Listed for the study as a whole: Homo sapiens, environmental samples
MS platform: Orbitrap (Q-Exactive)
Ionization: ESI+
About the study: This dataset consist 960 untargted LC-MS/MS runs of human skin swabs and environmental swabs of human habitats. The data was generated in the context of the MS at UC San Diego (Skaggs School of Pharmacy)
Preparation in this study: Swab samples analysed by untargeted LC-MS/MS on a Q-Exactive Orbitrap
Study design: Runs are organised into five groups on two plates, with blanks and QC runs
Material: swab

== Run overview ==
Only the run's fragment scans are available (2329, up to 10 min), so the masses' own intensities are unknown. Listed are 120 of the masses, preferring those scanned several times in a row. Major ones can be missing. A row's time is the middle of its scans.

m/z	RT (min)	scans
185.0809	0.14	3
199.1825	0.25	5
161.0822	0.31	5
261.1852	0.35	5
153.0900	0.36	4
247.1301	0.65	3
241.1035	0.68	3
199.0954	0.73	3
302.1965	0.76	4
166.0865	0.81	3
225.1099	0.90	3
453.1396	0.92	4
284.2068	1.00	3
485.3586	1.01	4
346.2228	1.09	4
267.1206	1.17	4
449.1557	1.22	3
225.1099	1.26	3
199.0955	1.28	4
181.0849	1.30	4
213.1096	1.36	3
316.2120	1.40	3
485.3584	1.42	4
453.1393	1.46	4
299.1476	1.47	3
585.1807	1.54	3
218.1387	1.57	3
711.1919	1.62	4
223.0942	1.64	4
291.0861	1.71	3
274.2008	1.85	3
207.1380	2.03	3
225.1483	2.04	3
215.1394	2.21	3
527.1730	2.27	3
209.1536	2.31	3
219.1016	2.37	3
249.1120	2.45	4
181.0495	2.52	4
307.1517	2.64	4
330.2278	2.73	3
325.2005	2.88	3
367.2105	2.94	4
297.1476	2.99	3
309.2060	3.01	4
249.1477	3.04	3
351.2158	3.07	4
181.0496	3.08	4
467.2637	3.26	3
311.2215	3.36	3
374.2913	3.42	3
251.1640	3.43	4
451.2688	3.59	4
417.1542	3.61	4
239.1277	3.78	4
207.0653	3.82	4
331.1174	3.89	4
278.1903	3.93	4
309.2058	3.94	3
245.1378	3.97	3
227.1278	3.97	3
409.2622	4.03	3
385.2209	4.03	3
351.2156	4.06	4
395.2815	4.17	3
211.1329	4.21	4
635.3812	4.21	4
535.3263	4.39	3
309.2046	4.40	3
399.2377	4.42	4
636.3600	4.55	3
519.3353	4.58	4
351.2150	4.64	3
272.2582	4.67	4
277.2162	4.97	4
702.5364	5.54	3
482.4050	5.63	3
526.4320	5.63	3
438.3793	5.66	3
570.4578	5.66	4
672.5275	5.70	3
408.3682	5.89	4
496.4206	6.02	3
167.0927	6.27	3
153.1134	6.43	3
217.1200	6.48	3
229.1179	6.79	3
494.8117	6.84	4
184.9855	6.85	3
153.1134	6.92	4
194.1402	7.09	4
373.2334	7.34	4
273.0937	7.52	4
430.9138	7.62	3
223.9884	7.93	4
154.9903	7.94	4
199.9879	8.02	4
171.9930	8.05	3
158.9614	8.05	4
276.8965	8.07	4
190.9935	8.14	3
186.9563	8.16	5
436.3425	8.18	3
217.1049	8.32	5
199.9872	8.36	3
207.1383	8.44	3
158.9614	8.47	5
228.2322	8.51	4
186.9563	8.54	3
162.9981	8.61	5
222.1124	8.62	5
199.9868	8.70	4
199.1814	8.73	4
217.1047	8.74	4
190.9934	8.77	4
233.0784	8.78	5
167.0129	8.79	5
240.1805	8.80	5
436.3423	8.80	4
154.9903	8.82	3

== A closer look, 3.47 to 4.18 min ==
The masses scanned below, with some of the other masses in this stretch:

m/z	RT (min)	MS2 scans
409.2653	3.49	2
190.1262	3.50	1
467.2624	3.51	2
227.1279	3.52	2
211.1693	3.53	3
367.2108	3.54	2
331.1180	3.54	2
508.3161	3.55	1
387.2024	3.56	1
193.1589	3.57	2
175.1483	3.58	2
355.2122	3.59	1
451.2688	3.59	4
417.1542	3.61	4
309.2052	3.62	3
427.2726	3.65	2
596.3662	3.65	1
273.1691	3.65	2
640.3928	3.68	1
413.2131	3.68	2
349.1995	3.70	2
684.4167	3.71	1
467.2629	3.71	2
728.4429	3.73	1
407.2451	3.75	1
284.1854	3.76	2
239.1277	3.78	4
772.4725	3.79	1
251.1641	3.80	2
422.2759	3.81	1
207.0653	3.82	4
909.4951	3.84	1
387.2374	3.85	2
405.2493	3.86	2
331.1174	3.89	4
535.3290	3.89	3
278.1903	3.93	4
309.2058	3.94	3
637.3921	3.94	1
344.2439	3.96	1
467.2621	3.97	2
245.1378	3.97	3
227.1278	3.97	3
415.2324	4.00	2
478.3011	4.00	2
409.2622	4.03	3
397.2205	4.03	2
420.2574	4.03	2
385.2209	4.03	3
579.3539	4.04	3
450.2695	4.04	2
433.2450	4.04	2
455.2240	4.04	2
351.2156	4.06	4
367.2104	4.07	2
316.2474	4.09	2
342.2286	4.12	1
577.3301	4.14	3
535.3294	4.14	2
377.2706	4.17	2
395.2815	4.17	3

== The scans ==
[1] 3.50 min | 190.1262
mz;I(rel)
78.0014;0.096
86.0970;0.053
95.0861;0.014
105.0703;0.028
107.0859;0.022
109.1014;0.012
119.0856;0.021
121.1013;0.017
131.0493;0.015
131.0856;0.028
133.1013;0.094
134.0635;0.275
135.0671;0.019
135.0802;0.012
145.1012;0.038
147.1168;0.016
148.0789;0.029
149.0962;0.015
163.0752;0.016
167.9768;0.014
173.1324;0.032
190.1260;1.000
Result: Ion formula probably C9H20NOS+.
Fragment ions:
- 190.1260 C9H20NOS+ (precursor)
- 148.0789 C6H14NOS+ (C3H6 lost)
- 134.0635 C5H12NOS+ (C4H8 lost)
- 109.1014 C8H13+
- 107.0859 C8H11+
- 95.0861 C7H11+
- 86.0970 C5H12N+ (C4H8OS lost)
- 78.0014 CH4NOS+ (C8H16 lost)

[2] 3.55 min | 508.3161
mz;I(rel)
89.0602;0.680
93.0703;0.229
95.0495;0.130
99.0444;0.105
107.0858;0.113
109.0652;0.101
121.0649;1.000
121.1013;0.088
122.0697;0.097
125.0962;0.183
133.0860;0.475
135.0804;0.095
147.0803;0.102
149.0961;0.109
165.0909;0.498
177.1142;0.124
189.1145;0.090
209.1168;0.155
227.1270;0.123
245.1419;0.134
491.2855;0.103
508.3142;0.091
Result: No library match. Formula: undetermined. Small ions: 121.0649 C8H9O+, 109.0652 C7H9O+, 107.0858 C8H11+, 99.0444 C5H7O2+, 95.0495 C6H7O+, 93.0703 C7H9+, 89.0602 C4H9O2+.

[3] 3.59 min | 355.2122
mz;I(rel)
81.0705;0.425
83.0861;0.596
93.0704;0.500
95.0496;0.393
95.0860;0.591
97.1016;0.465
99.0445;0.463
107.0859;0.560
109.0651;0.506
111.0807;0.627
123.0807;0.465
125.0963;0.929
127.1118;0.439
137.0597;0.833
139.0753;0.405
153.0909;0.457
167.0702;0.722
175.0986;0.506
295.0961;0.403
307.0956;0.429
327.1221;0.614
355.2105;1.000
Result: Ion formula probably C19H31O6+. Another ion of the same compound would help confirm this.
Fragment ions:
- 355.2105 C19H31O6+ (precursor)
- 167.0702 C9H11O3+ (C10H20O3 lost)
- 153.0909 C9H13O2+
- 139.0753 C8H11O2+
- 137.0597 C8H9O2+
- 127.1118 C8H15O+
- 111.0807 C7H11O+
- 109.0651 C7H9O+
- 107.0859 C8H11+
- 99.0445 C5H7O2+
- 97.1016 C7H13+
- 95.0860 C7H11+
- 95.0496 C6H7O+
- 93.0704 C7H9+
- 83.0861 C6H11+
- 81.0705 C6H9+

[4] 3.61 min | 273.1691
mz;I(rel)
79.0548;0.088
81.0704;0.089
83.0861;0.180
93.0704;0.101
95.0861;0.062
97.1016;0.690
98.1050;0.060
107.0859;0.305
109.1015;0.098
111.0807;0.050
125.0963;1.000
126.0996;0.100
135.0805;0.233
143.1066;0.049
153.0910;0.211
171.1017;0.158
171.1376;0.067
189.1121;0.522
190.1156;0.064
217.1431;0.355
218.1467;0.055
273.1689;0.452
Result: C14H25O5+; most likely C14H24O5 as [M+H]+. No structure assigned.
Fragment ions:
- 273.1689 C14H25O5+ (precursor)
- 217.1431 C11H21O4+ (C3H4O lost)
- 189.1121 C9H17O4+ (C5H8O lost)
- 171.1376 C10H19O2+ (C4H6O3 lost)
- 171.1017 C9H15O3+ (C5H10O2 lost)
- 153.0910 C9H13O2+ (C5H12O3 lost)
- 143.1066 C8H15O2+ (C6H10O3 lost)
- 111.0807 C7H11O+ (C7H14O4 lost)
- 109.1015 C8H13+ (C6H12O5 lost)
- 107.0859 C8H11+ (C6H14O5 lost)
- 97.1016 C7H13+ (C7H12O5 lost)
- 95.0861 C7H11+ (C7H14O5 lost)
- 93.0704 C7H9+ (C7H16O5 lost)
- 83.0861 C6H11+ (C8H14O5 lost)
- 81.0704 C6H9+ (C8H16O5 lost)
- 79.0548 C6H7+ (C8H18O5 lost)

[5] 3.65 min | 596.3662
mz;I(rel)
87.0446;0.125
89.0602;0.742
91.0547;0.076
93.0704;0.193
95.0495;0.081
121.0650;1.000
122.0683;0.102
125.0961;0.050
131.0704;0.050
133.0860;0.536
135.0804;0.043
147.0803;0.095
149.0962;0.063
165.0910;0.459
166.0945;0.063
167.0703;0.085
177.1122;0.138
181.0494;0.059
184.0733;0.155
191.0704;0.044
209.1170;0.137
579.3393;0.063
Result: Likely OCCOCCOCCOCCOCCOCCOCCOCCOCCOCCOCCOc1ccccc1 (C28H50O12, [M+NH4]+). Class: Phenol ethers.
Fragment ions:
- 579.3393 C28H51O12+ (NH3 lost)
- 209.1170 C12H17O3+ from *CCOCCOCCOc1ccccc1
- 191.0704 C11H11O3+
- 181.0494 C9H9O4+
- 177.1122 C8H17O4+ from *CCOCCOCCOCCO
- 167.0703 C9H11O3+
- 165.0910 C10H13O2+ from *CCOCCOc1ccccc1
- 147.0803 C10H11O+
- 133.0860 C6H13O3+ from *CCOCCOCCO
- 131.0704 C6H11O3+
- 121.0650 C8H9O+ from *CCOc1ccccc1
- 95.0495 C6H7O+ from *Oc1ccccc1
- 93.0704 C7H9+
- 91.0547 C7H7+
- 89.0602 C4H9O2+ from *CCOCCO
- 87.0446 C4H7O2+
Ranked candidates for C28H50O12 [M+NH4]+:
- OCCOCCOCCOCCOCCOCCOCCOCCOCCOCCOCCOc1ccccc1 76%
- something else 24%

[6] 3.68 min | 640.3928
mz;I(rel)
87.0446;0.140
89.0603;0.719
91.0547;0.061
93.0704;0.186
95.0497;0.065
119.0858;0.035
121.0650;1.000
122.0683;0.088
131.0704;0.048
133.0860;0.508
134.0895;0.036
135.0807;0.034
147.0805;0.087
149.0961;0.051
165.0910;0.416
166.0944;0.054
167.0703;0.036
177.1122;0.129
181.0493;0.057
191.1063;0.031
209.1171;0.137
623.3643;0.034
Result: Likely OCCOCCOCCOCCOCCOCCOCCOCCOCCOCCOCCOCCOc1ccccc1 (C30H54O13, [M+NH4]+). Class: Phenol ethers.
Fragment ions:
- 209.1171 C12H17O3+ from *CCOCCOCCOc1ccccc1
- 181.0493 C9H9O4+
- 177.1122 C8H17O4+ from *CCOCCOCCOCCO
- 165.0910 C10H13O2+ from *CCOCCOc1ccccc1
- 147.0805 C10H11O+
- 133.0860 C6H13O3+ from *CCOCCOCCO
- 131.0704 C6H11O3+
- 121.0650 C8H9O+ from *CCOc1ccccc1
- 95.0497 C6H7O+ from *Oc1ccccc1
- 93.0704 C7H9+
- 91.0547 C7H7+
- 89.0603 C4H9O2+ from *CCOCCO
- 87.0446 C4H7O2+
Ranked candidates for C30H54O13 [M+NH4]+:
- OCCOCCOCCOCCOCCOCCOCCOCCOCCOCCOCCOCCOc1ccccc1 75%
- something else 25%

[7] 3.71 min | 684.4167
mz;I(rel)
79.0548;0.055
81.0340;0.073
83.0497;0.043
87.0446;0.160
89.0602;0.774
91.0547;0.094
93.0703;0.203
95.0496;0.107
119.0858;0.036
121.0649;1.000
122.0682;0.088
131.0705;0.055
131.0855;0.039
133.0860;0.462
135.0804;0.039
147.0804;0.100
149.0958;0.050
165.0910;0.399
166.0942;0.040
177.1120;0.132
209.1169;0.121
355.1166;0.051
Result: [M+NH4]+ of C32H58O14; best candidate, uncertain: OCCOCCOCCOCCOCCOCCOCCOCCOCCOCCOCCOCCOCCOc1ccccc1. Class: Phenol ethers.
Fragment ions:
- 355.1166 C20H19O6+
- 209.1169 C12H17O3+
- 177.1120 C8H17O4+
- 165.0910 C10H13O2+
- 147.0804 C10H11O+
- 133.0860 C6H13O3+
- 131.0705 C6H11O3+
- 121.0649 C8H9O+
- 95.0496 C6H7O+
- 93.0703 C7H9+
- 91.0547 C7H7+
- 89.0602 C4H9O2+
- 87.0446 C4H7O2+
- 83.0497 C5H7O+
- 81.0340 C5H5O+
- 79.0548 C6H7+
Ranked candidates for C32H58O14 [M+NH4]+:
- OCCOCCOCCOCCOCCOCCOCCOCCOCCOCCOCCOCCOCCOc1ccccc1 60%
- something else 40%

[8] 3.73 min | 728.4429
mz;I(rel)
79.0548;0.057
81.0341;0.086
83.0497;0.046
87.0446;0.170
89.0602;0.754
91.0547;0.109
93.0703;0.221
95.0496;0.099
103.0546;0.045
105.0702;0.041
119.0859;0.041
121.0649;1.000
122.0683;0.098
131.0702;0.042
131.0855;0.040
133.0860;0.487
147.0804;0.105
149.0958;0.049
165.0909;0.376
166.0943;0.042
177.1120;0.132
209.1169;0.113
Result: [M+NH4]+ of C34H62O15; best candidate, uncertain: OCCOCCOCCOCCOCCOCCOCCOCCOCCOCCOCCOCCOCCOCCOc1ccccc1. Class: Phenol ethers.
Fragment ions:
- 209.1169 C12H17O3+
- 177.1120 C8H17O4+
- 165.0909 C10H13O2+
- 147.0804 C10H11O+
- 133.0860 C6H13O3+
- 131.0855 C10H11+
- 131.0702 C6H11O3+
- 121.0649 C8H9O+
- 119.0859 C9H11+
- 105.0702 C8H9+
- 103.0546 C8H7+
- 95.0496 C6H7O+
- 93.0703 C7H9+
- 91.0547 C7H7+
- 89.0602 C4H9O2+
- 87.0446 C4H7O2+
- 83.0497 C5H7O+
- 81.0341 C5H5O+
- 79.0548 C6H7+
Ranked candidates for C34H62O15 [M+NH4]+:
- OCCOCCOCCOCCOCCOCCOCCOCCOCCOCCOCCOCCOCCOCCOc1ccccc1 63%
- something else 37%

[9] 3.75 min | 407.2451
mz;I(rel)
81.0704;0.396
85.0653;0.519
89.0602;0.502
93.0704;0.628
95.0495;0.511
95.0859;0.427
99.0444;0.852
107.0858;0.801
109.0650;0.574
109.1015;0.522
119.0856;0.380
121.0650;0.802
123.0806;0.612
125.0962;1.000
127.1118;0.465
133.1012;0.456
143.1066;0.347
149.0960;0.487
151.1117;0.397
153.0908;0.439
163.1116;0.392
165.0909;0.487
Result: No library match. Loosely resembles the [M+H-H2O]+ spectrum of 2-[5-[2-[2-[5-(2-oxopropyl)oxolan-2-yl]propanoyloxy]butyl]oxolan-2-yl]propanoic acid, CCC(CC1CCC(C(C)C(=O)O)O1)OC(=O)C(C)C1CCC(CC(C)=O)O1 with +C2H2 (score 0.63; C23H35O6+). Formula: undetermined. Small ions: 133.1012 C10H13+, 121.0650 C8H9O+, 119.0856 C9H11+, 109.1015 C8H13+, 109.0650 C7H9O+, 107.0858 C8H11+, 99.0444 C5H7O2+, 95.0859 C7H11+, 95.0495 C6H7O+, 93.0704 C7H9+, 89.0602 C4H9O2+, 85.0653 C5H9O+, 81.0704 C6H9+.

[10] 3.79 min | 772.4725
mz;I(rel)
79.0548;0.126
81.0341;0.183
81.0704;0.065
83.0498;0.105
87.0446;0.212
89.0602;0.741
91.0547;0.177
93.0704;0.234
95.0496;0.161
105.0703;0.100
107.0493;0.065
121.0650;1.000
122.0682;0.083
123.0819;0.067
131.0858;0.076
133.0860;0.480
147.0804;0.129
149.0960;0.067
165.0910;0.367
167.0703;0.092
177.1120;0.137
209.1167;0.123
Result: [M+NH4]+ of C36H66O16; best candidate, uncertain: OCCOCCOCCOCCOCCOCCOCCOCCOCCOCCOCCOCCOCCOCCOCCOc1ccccc1. Class: Phenol ethers.
Fragment ions:
- 209.1167 C12H17O3+
- 177.1120 C8H17O4+
- 167.0703 C9H11O3+
- 165.0910 C10H13O2+
- 147.0804 C10H11O+
- 133.0860 C6H13O3+
- 131.0858 C10H11+
- 121.0650 C8H9O+
- 107.0493 C7H7O+
- 105.0703 C8H9+
- 95.0496 C6H7O+
- 93.0704 C7H9+
- 91.0547 C7H7+
- 89.0602 C4H9O2+
- 87.0446 C4H7O2+
- 83.0498 C5H7O+
- 81.0704 C6H9+
- 81.0341 C5H5O+
- 79.0548 C6H7+
Ranked candidates for C36H66O16 [M+NH4]+:
- OCCOCCOCCOCCOCCOCCOCCOCCOCCOCCOCCOCCOCCOCCOCCOc1ccccc1 70%
- something else 30%

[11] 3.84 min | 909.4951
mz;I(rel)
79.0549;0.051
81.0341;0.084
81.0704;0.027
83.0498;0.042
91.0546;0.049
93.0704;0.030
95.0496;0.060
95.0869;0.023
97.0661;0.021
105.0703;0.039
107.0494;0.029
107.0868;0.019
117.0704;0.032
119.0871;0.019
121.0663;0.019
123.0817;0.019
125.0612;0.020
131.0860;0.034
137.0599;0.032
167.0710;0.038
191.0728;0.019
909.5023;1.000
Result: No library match. Formula: undetermined. Small ions: 167.0710 C9H11O3+, 131.0860 C10H11+, 117.0704 C9H9+, 107.0494 C7H7O+, 105.0703 C8H9+, 95.0496 C6H7O+, 93.0704 C7H9+, 91.0546 C7H7+, 83.0498 C5H7O+, 81.0704 C6H9+, 81.0341 C5H5O+, 79.0549 C6H7+.

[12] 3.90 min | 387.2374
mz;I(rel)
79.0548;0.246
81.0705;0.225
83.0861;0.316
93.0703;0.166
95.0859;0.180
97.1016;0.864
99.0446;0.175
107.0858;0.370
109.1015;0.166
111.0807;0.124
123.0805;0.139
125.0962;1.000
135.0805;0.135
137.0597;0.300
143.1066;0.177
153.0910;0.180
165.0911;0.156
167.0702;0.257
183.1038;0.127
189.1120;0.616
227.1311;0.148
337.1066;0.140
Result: Composition C20H35O7+; not identified further.
Fragment ions:
- 189.1120 C9H17O4+ (C11H18O3 lost)
- 167.0702 C9H11O3+
- 165.0911 C10H13O2+
- 153.0910 C9H13O2+
- 143.1066 C8H15O2+
- 137.0597 C8H9O2+
- 111.0807 C7H11O+
- 109.1015 C8H13+
- 107.0858 C8H11+
- 99.0446 C5H7O2+
- 97.1016 C7H13+
- 95.0859 C7H11+
- 93.0703 C7H9+
- 83.0861 C6H11+
- 81.0705 C6H9+
- 79.0548 C6H7+

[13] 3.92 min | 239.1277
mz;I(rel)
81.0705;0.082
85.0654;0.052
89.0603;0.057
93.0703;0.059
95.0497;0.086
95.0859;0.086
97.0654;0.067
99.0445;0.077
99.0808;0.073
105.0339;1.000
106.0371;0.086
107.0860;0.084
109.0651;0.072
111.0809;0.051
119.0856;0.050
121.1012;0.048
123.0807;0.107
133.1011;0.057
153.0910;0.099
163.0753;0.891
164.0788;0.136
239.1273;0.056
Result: C13H19O4+; most likely C13H18O4 as [M+H]+. No structure assigned.
Fragment ions:
- 239.1273 C13H19O4+ (precursor)
- 163.0753 C10H11O2+ (C3H8O2 lost)
- 153.0910 C9H13O2+ (C4H6O2 lost)
- 133.1011 C10H13+ (C3H6O4 lost)
- 119.0856 C9H11+ (C4H8O4 lost)
- 111.0809 C7H11O+ (C6H8O3 lost)
- 109.0651 C7H9O+ (C6H10O3 lost)
- 107.0860 C8H11+ (C5H8O4 lost)
- 105.0339 C7H5O+ (C6H14O3 lost)
- 99.0808 C6H11O+ (C7H8O3 lost)
- 99.0445 C5H7O2+ (C8H12O2 lost)
- 97.0654 C6H9O+ (C7H10O3 lost)
- 95.0859 C7H11+ (C6H8O4 lost)
- 95.0497 C6H7O+ (C7H12O3 lost)
- 93.0703 C7H9+ (C6H10O4 lost)
- 89.0603 C4H9O2+ (C9H10O2 lost)
- 85.0654 C5H9O+ (C8H10O3 lost)
- 81.0705 C6H9+ (C7H10O4 lost)

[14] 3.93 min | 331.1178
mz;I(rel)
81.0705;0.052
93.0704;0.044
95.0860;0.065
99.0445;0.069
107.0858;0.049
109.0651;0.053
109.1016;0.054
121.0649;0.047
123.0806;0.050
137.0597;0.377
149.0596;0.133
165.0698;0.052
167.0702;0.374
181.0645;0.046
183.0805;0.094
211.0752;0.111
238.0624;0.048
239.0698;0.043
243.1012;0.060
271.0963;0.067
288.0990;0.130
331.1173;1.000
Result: C18H19O6+; most likely C18H18O6 as [M+H]+. No structure assigned.
Fragment ions:
- 331.1173 C18H19O6+ (precursor)
- 288.0990 C16H16O5+•
- 271.0963 C16H15O4+ (C2H4O2 lost)
- 243.1012 C15H15O3+ (C3H4O3 lost)
- 239.0698 C15H11O3+ (C3H8O3 lost)
- 238.0624 C15H10O3+•
- 211.0752 C14H11O2+ (C4H8O4 lost)
- 183.0805 C13H11O+ (C5H8O5 lost)
- 181.0645 C13H9O+ (C5H10O5 lost)
- 167.0702 C9H11O3+ (C9H8O3 lost)
- 165.0698 C13H9+ (C5H10O6 lost)
- 149.0596 C9H9O2+ (C9H10O4 lost)
- 137.0597 C8H9O2+ (C10H10O4 lost)
- 121.0649 C8H9O+
- 109.1016 C8H13+
- 109.0651 C7H9O+
- 107.0858 C8H11+
- 99.0445 C5H7O2+
- 95.0860 C7H11+
- 93.0704 C7H9+
- 81.0705 C6H9+

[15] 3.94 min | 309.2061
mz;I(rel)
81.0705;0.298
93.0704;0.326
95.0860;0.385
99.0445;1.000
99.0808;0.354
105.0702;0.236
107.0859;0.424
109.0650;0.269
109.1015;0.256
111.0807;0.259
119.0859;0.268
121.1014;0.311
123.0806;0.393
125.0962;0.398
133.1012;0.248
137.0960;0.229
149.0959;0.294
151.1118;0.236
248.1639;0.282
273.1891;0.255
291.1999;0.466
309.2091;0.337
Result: Composition C18H29O4+; not identified further.
Fragment ions:
- 309.2091 C18H29O4+ (precursor)
- 151.1118 C10H15O+ (C8H14O3 lost)
- 137.0960 C9H13O+ (C9H16O3 lost)
- 133.1012 C10H13+ (C8H16O4 lost)
- 119.0859 C9H11+ (C9H18O4 lost)
- 111.0807 C7H11O+ (C11H18O3 lost)
- 109.1015 C8H13+
- 109.0650 C7H9O+
- 107.0859 C8H11+
- 105.0702 C8H9+
- 99.0808 C6H11O+
- 99.0445 C5H7O2+
- 95.0860 C7H11+
- 93.0704 C7H9+
- 81.0705 C6H9+

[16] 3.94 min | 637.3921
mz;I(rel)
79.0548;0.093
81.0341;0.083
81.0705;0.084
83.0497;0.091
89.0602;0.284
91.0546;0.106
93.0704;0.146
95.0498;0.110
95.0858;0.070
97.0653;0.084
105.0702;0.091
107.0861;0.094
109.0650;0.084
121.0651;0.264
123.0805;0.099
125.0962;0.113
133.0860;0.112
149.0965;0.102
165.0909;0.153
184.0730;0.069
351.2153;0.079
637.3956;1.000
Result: Ion formula probably C35H57O10+.
Fragment ions:
- 637.3956 C35H57O10+ (precursor)
- 351.2153 C20H31O5+
- 165.0909 C10H13O2+
- 121.0651 C8H9O+
- 109.0650 C7H9O+
- 107.0861 C8H11+
- 105.0702 C8H9+
- 97.0653 C6H9O+
- 95.0858 C7H11+
- 95.0498 C6H7O+
- 93.0704 C7H9+
- 91.0546 C7H7+
- 83.0497 C5H7O+
- 81.0705 C6H9+
- 81.0341 C5H5O+
- 79.0548 C6H7+

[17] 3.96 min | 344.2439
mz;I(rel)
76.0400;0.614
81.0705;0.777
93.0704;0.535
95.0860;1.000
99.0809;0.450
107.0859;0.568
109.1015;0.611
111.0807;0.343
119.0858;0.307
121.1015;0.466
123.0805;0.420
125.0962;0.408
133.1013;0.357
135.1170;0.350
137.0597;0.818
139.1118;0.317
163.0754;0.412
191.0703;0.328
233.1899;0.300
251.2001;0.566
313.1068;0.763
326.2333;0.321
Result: Ion formula probably C18H34NO5+.
Fragment ions:
- 326.2333 C18H32NO4+ (H2O lost)
- 251.2001 C16H27O2+ (C2H7NO3 lost)
- 233.1899 C16H25O+
- 163.0754 C10H11O2+
- 139.1118 C9H15O+
- 137.0597 C8H9O2+
- 135.1170 C10H15+
- 133.1013 C10H13+
- 119.0858 C9H11+
- 111.0807 C7H11O+
- 109.1015 C8H13+
- 107.0859 C8H11+
- 99.0809 C6H11O+
- 95.0860 C7H11+
- 93.0704 C7H9+
- 81.0705 C6H9+
- 76.0400 C2H6NO2+
Ranked candidates for C18H33NO5 [M+H]+:
- O=C(O)CNC(=O)CCCCCCCCC(=O)CCCCCCO (in silico) 11%
- something else 89%

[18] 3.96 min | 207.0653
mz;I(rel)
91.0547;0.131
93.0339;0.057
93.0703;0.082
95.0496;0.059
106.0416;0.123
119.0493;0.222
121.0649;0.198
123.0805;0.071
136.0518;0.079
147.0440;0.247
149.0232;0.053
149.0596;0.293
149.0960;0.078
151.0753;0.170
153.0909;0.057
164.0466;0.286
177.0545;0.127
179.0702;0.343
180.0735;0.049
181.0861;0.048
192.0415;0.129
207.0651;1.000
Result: Composition C11H11O4+; not identified further.
Fragment ions:
- 207.0651 C11H11O4+ (precursor)
- 192.0415 C10H8O4+•
- 179.0702 C10H11O3+ (CO lost)
- 177.0545 C10H9O3+ (CH2O lost)
- 164.0466 C9H8O3+•
- 151.0753 C9H11O2+ (C2O2 lost)
- 149.0596 C9H9O2+ (C2H2O2 lost)
- 149.0232 C8H5O3+ (C3H6O lost)
- 147.0440 C9H7O2+ (C2H4O2 lost)
- 136.0518 C8H8O2+•
- 121.0649 C8H9O+ (C3H2O3 lost)
- 119.0493 C8H7O+ (C3H4O3 lost)
- 106.0416 C7H6O+•
- 95.0496 C6H7O+ (C5H4O3 lost)
- 93.0703 C7H9+ (C4H2O4 lost)
- 93.0339 C6H5O+ (C5H6O3 lost)
- 91.0547 C7H7+ (C4H4O4 lost)

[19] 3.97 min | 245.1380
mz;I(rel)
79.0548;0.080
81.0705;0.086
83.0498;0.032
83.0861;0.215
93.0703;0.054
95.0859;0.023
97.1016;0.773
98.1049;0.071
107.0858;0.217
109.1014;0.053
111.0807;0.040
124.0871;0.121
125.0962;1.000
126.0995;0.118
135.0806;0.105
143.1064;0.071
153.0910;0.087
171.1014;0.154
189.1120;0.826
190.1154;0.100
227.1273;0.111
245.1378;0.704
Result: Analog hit: Diethyl 2-methyl-3-oxosuccinate | CCOC(=O)C(=O)C(C)C(=O)OCC | [M+H]+ | delta +42.0470 | +C3H6. That gives C12H20O5 ([M+H]+). The scaffold is a hypothesis.
Fragment ions:
- 245.1378 C12H21O5+ (precursor)
- 189.1120 C9H17O4+ (C3H4O lost)
- 171.1014 C9H15O3+ (C3H6O2 lost)
- 153.0910 C9H13O2+ (C3H8O3 lost)
- 111.0807 C7H11O+ (C5H10O4 lost)
- 109.1014 C8H13+ (C4H8O5 lost)
- 107.0858 C8H11+ (C4H10O5 lost)
- 97.1016 C7H13+ (C5H8O5 lost)
- 93.0703 C7H9+ (C5H12O5 lost)
- 83.0861 C6H11+ (C6H10O5 lost)
- 81.0705 C6H9+ (C6H12O5 lost)
- 79.0548 C6H7+ (C6H14O5 lost)

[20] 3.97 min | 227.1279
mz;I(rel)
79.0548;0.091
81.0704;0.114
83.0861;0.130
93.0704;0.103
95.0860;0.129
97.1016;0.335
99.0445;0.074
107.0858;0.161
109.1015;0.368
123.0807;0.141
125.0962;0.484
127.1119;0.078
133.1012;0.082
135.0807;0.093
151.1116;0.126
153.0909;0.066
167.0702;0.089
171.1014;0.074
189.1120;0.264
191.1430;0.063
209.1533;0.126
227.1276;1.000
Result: Composition C12H19O4+; not identified further. May be an in-source fragment.
Fragment ions:
- 227.1276 C12H19O4+ (precursor)
- 189.1120 C9H17O4+ (C3H2 lost)
- 171.1014 C9H15O3+ (C3H4O lost)
- 167.0702 C9H11O3+ (C3H8O lost)
- 153.0909 C9H13O2+ (C3H6O2 lost)
- 151.1116 C10H15O+ (C2H4O3 lost)
- 133.1012 C10H13+ (C2H6O4 lost)
- 127.1119 C8H15O+ (C4H4O3 lost)
- 109.1015 C8H13+ (C4H6O4 lost)
- 107.0858 C8H11+ (C4H8O4 lost)
- 99.0445 C5H7O2+ (C7H12O2 lost)
- 97.1016 C7H13+ (C5H6O4 lost)
- 95.0860 C7H11+ (C5H8O4 lost)
- 93.0704 C7H9+ (C5H10O4 lost)
- 83.0861 C6H11+ (C6H8O4 lost)
- 81.0704 C6H9+ (C6H10O4 lost)
- 79.0548 C6H7+ (C6H12O4 lost)

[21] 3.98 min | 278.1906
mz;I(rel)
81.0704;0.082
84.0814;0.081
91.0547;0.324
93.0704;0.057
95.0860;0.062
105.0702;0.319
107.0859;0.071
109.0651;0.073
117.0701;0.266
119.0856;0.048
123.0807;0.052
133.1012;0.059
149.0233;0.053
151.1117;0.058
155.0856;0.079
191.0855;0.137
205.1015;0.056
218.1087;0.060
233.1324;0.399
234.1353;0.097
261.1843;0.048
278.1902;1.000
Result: Level 3: C20H23N | [M+H]+ | Amitriptyline or isomer | C1Cc2ccccc2C(=CCCN(C)C)c2ccccc21.
Fragment ions:
- 278.1902 C20H24N+ (precursor)
- 233.1324 C18H17+ (C2H7N lost)
- 218.1087 C17H14+•
- 205.1015 C16H13+ (C4H11N lost)
- 191.0855 C15H11+ (C5H13N lost)
- 155.0856 C12H11+ (C8H13N lost)
- 117.0701 C9H9+ (C11H15N lost)
- 105.0702 C8H9+ (C12H15N lost)
- 91.0547 C7H7+ (C13H17N lost)
- 84.0814 C5H10N+ (C15H14 lost)

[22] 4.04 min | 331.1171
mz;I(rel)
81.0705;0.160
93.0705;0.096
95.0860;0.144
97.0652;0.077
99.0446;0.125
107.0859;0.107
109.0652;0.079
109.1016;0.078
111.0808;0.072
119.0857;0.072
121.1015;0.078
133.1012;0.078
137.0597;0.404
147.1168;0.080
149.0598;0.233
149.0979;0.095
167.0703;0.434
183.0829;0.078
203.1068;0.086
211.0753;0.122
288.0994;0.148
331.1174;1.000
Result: C18H19O6+; most likely C18H18O6 as [M+H]+. No structure assigned.
Fragment ions:
- 331.1174 C18H19O6+ (precursor)
- 288.0994 C16H16O5+•
- 211.0753 C14H11O2+ (C4H8O4 lost)
- 203.1068 C13H15O2+ (C5H4O4 lost)
- 167.0703 C9H11O3+ (C9H8O3 lost)
- 149.0598 C9H9O2+ (C9H10O4 lost)
- 147.1168 C11H15+ (C7H4O6 lost)
- 137.0597 C8H9O2+ (C10H10O4 lost)
- 133.1012 C10H13+ (C8H6O6 lost)
- 119.0857 C9H11+
- 111.0808 C7H11O+
- 109.1016 C8H13+
- 109.0652 C7H9O+
- 107.0859 C8H11+
- 99.0446 C5H7O2+
- 97.0652 C6H9O+
- 95.0860 C7H11+
- 93.0705 C7H9+
- 81.0705 C6H9+

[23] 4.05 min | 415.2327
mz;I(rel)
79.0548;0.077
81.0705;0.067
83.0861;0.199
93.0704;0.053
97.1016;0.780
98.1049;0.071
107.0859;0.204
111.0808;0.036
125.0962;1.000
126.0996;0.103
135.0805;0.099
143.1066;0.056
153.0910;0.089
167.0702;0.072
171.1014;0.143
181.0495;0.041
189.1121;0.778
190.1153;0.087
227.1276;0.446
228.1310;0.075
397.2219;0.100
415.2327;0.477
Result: Composition C21H35O8+; not identified further.
Fragment ions:
- 415.2327 C21H35O8+ (precursor)
- 397.2219 C21H33O7+ (H2O lost)
- 227.1276 C12H19O4+ (C9H16O4 lost)
- 189.1121 C9H17O4+
- 181.0495 C9H9O4+
- 171.1014 C9H15O3+
- 167.0702 C9H11O3+
- 153.0910 C9H13O2+
- 143.1066 C8H15O2+
- 107.0859 C8H11+
- 97.1016 C7H13+
- 93.0704 C7H9+
- 83.0861 C6H11+
- 81.0705 C6H9+
- 79.0548 C6H7+

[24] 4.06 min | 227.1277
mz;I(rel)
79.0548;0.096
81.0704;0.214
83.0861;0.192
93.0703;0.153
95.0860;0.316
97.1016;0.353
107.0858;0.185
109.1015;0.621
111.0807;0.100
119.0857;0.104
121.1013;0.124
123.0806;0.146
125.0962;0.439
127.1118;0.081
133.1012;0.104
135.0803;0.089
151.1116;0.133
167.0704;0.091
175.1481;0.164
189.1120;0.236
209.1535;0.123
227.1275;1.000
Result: Composition C12H19O4+; not identified further. May be an in-source fragment.
Fragment ions:
- 227.1275 C12H19O4+ (precursor)
- 189.1120 C9H17O4+ (C3H2 lost)
- 167.0704 C9H11O3+ (C3H8O lost)
- 151.1116 C10H15O+ (C2H4O3 lost)
- 133.1012 C10H13+ (C2H6O4 lost)
- 127.1118 C8H15O+ (C4H4O3 lost)
- 119.0857 C9H11+ (C3H8O4 lost)
- 111.0807 C7H11O+ (C5H8O3 lost)
- 109.1015 C8H13+ (C4H6O4 lost)
- 107.0858 C8H11+ (C4H8O4 lost)
- 97.1016 C7H13+ (C5H6O4 lost)
- 95.0860 C7H11+ (C5H8O4 lost)
- 93.0703 C7H9+ (C5H10O4 lost)
- 83.0861 C6H11+ (C6H8O4 lost)
- 81.0704 C6H9+ (C6H10O4 lost)
- 79.0548 C6H7+ (C6H12O4 lost)

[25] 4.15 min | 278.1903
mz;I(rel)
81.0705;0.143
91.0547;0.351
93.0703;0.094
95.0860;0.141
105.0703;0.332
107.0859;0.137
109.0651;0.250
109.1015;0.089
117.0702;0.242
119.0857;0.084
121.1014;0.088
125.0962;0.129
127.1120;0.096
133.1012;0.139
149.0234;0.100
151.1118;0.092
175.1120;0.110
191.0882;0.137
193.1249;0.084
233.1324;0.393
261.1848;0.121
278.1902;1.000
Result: Composition C20H24N+; not identified further.
Fragment ions:
- 278.1902 C20H24N+ (precursor)
- 233.1324 C18H17+ (C2H7N lost)
- 133.1012 C10H13+ (C10H11N lost)
- 119.0857 C9H11+ (C11H13N lost)
- 117.0702 C9H9+ (C11H15N lost)
- 109.1015 C8H13+ (C12H11N lost)
- 107.0859 C8H11+ (C12H13N lost)
- 105.0703 C8H9+ (C12H15N lost)
- 95.0860 C7H11+ (C13H13N lost)
- 93.0703 C7H9+ (C13H15N lost)
- 91.0547 C7H7+ (C13H17N lost)
- 81.0705 C6H9+ (C14H15N lost)

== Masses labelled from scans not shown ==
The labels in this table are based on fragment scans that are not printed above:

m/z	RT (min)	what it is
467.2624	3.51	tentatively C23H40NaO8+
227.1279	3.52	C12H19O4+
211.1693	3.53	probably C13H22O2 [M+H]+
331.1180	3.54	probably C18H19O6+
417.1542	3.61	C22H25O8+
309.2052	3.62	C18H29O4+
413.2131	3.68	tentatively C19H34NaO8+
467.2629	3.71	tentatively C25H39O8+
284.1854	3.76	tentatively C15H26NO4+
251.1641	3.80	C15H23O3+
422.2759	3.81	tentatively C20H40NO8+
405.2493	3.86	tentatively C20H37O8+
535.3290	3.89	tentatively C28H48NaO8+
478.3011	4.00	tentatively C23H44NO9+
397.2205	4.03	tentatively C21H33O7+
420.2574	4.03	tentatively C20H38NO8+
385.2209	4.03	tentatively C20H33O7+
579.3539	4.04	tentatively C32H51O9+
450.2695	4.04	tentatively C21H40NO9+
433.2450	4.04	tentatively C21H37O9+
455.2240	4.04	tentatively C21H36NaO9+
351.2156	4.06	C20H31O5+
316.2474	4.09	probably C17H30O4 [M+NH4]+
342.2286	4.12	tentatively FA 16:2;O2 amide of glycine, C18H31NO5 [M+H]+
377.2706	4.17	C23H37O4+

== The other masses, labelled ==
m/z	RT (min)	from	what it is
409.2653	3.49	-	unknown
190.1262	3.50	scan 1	tentatively C9H20NOS+
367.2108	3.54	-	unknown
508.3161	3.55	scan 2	unknown
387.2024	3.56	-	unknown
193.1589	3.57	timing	probably [M+H-H2O]+ of the molecule that gives 211.1693 (C13H22O2)
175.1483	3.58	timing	probably [M+H-2H2O]+ of the molecule that gives 211.1693 (C13H22O2)
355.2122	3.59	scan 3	tentatively C19H31O6+
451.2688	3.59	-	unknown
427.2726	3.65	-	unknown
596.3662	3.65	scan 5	likely OCCOCCOCCOCCOCCOCCOCCOCCOCCOCCOCCOc1ccccc1, C28H50O12 [M+NH4]+, usually a lab contaminant
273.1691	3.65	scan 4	probably C14H24O5 [M+H]+
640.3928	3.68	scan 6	likely OCCOCCOCCOCCOCCOCCOCCOCCOCCOCCOCCOCCOc1ccccc1, C30H54O13 [M+NH4]+, usually a lab contaminant
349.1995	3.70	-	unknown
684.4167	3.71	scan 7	tentatively OCCOCCOCCOCCOCCOCCOCCOCCOCCOCCOCCOCCOCCOc1ccccc1, C32H58O14 [M+NH4]+, usually a lab contaminant
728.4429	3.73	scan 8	tentatively OCCOCCOCCOCCOCCOCCOCCOCCOCCOCCOCCOCCOCCOCCOc1ccccc1, C34H62O15 [M+NH4]+, usually a lab contaminant
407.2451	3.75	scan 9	unknown
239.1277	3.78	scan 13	probably C13H18O4 [M+H]+
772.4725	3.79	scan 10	tentatively OCCOCCOCCOCCOCCOCCOCCOCCOCCOCCOCCOCCOCCOCCOCCOc1ccccc1, C36H66O16 [M+NH4]+, usually a lab contaminant
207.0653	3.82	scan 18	C11H11O4+
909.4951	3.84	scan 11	unknown
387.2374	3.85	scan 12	C20H35O7+
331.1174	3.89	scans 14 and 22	probably C18H18O6 [M+H]+
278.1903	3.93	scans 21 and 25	tentatively Amitriptyline or an isomer, C20H23N [M+H]+
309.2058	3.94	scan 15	C18H29O4+
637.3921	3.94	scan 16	tentatively C35H57O10+
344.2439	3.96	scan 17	tentatively C18H34NO5+
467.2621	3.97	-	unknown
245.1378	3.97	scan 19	probably C12H20O5 [M+H]+
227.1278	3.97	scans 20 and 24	C12H19O4+
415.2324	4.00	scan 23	C21H35O8+
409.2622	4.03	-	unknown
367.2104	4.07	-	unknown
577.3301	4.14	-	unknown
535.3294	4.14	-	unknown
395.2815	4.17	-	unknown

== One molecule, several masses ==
- At 3.53 min, 3 masses probably come from one molecule, C13H22O2: 211.1693 [M+H]+, 193.1589 [M+H-H2O]+ and 175.1483 [M+H-2H2O]+.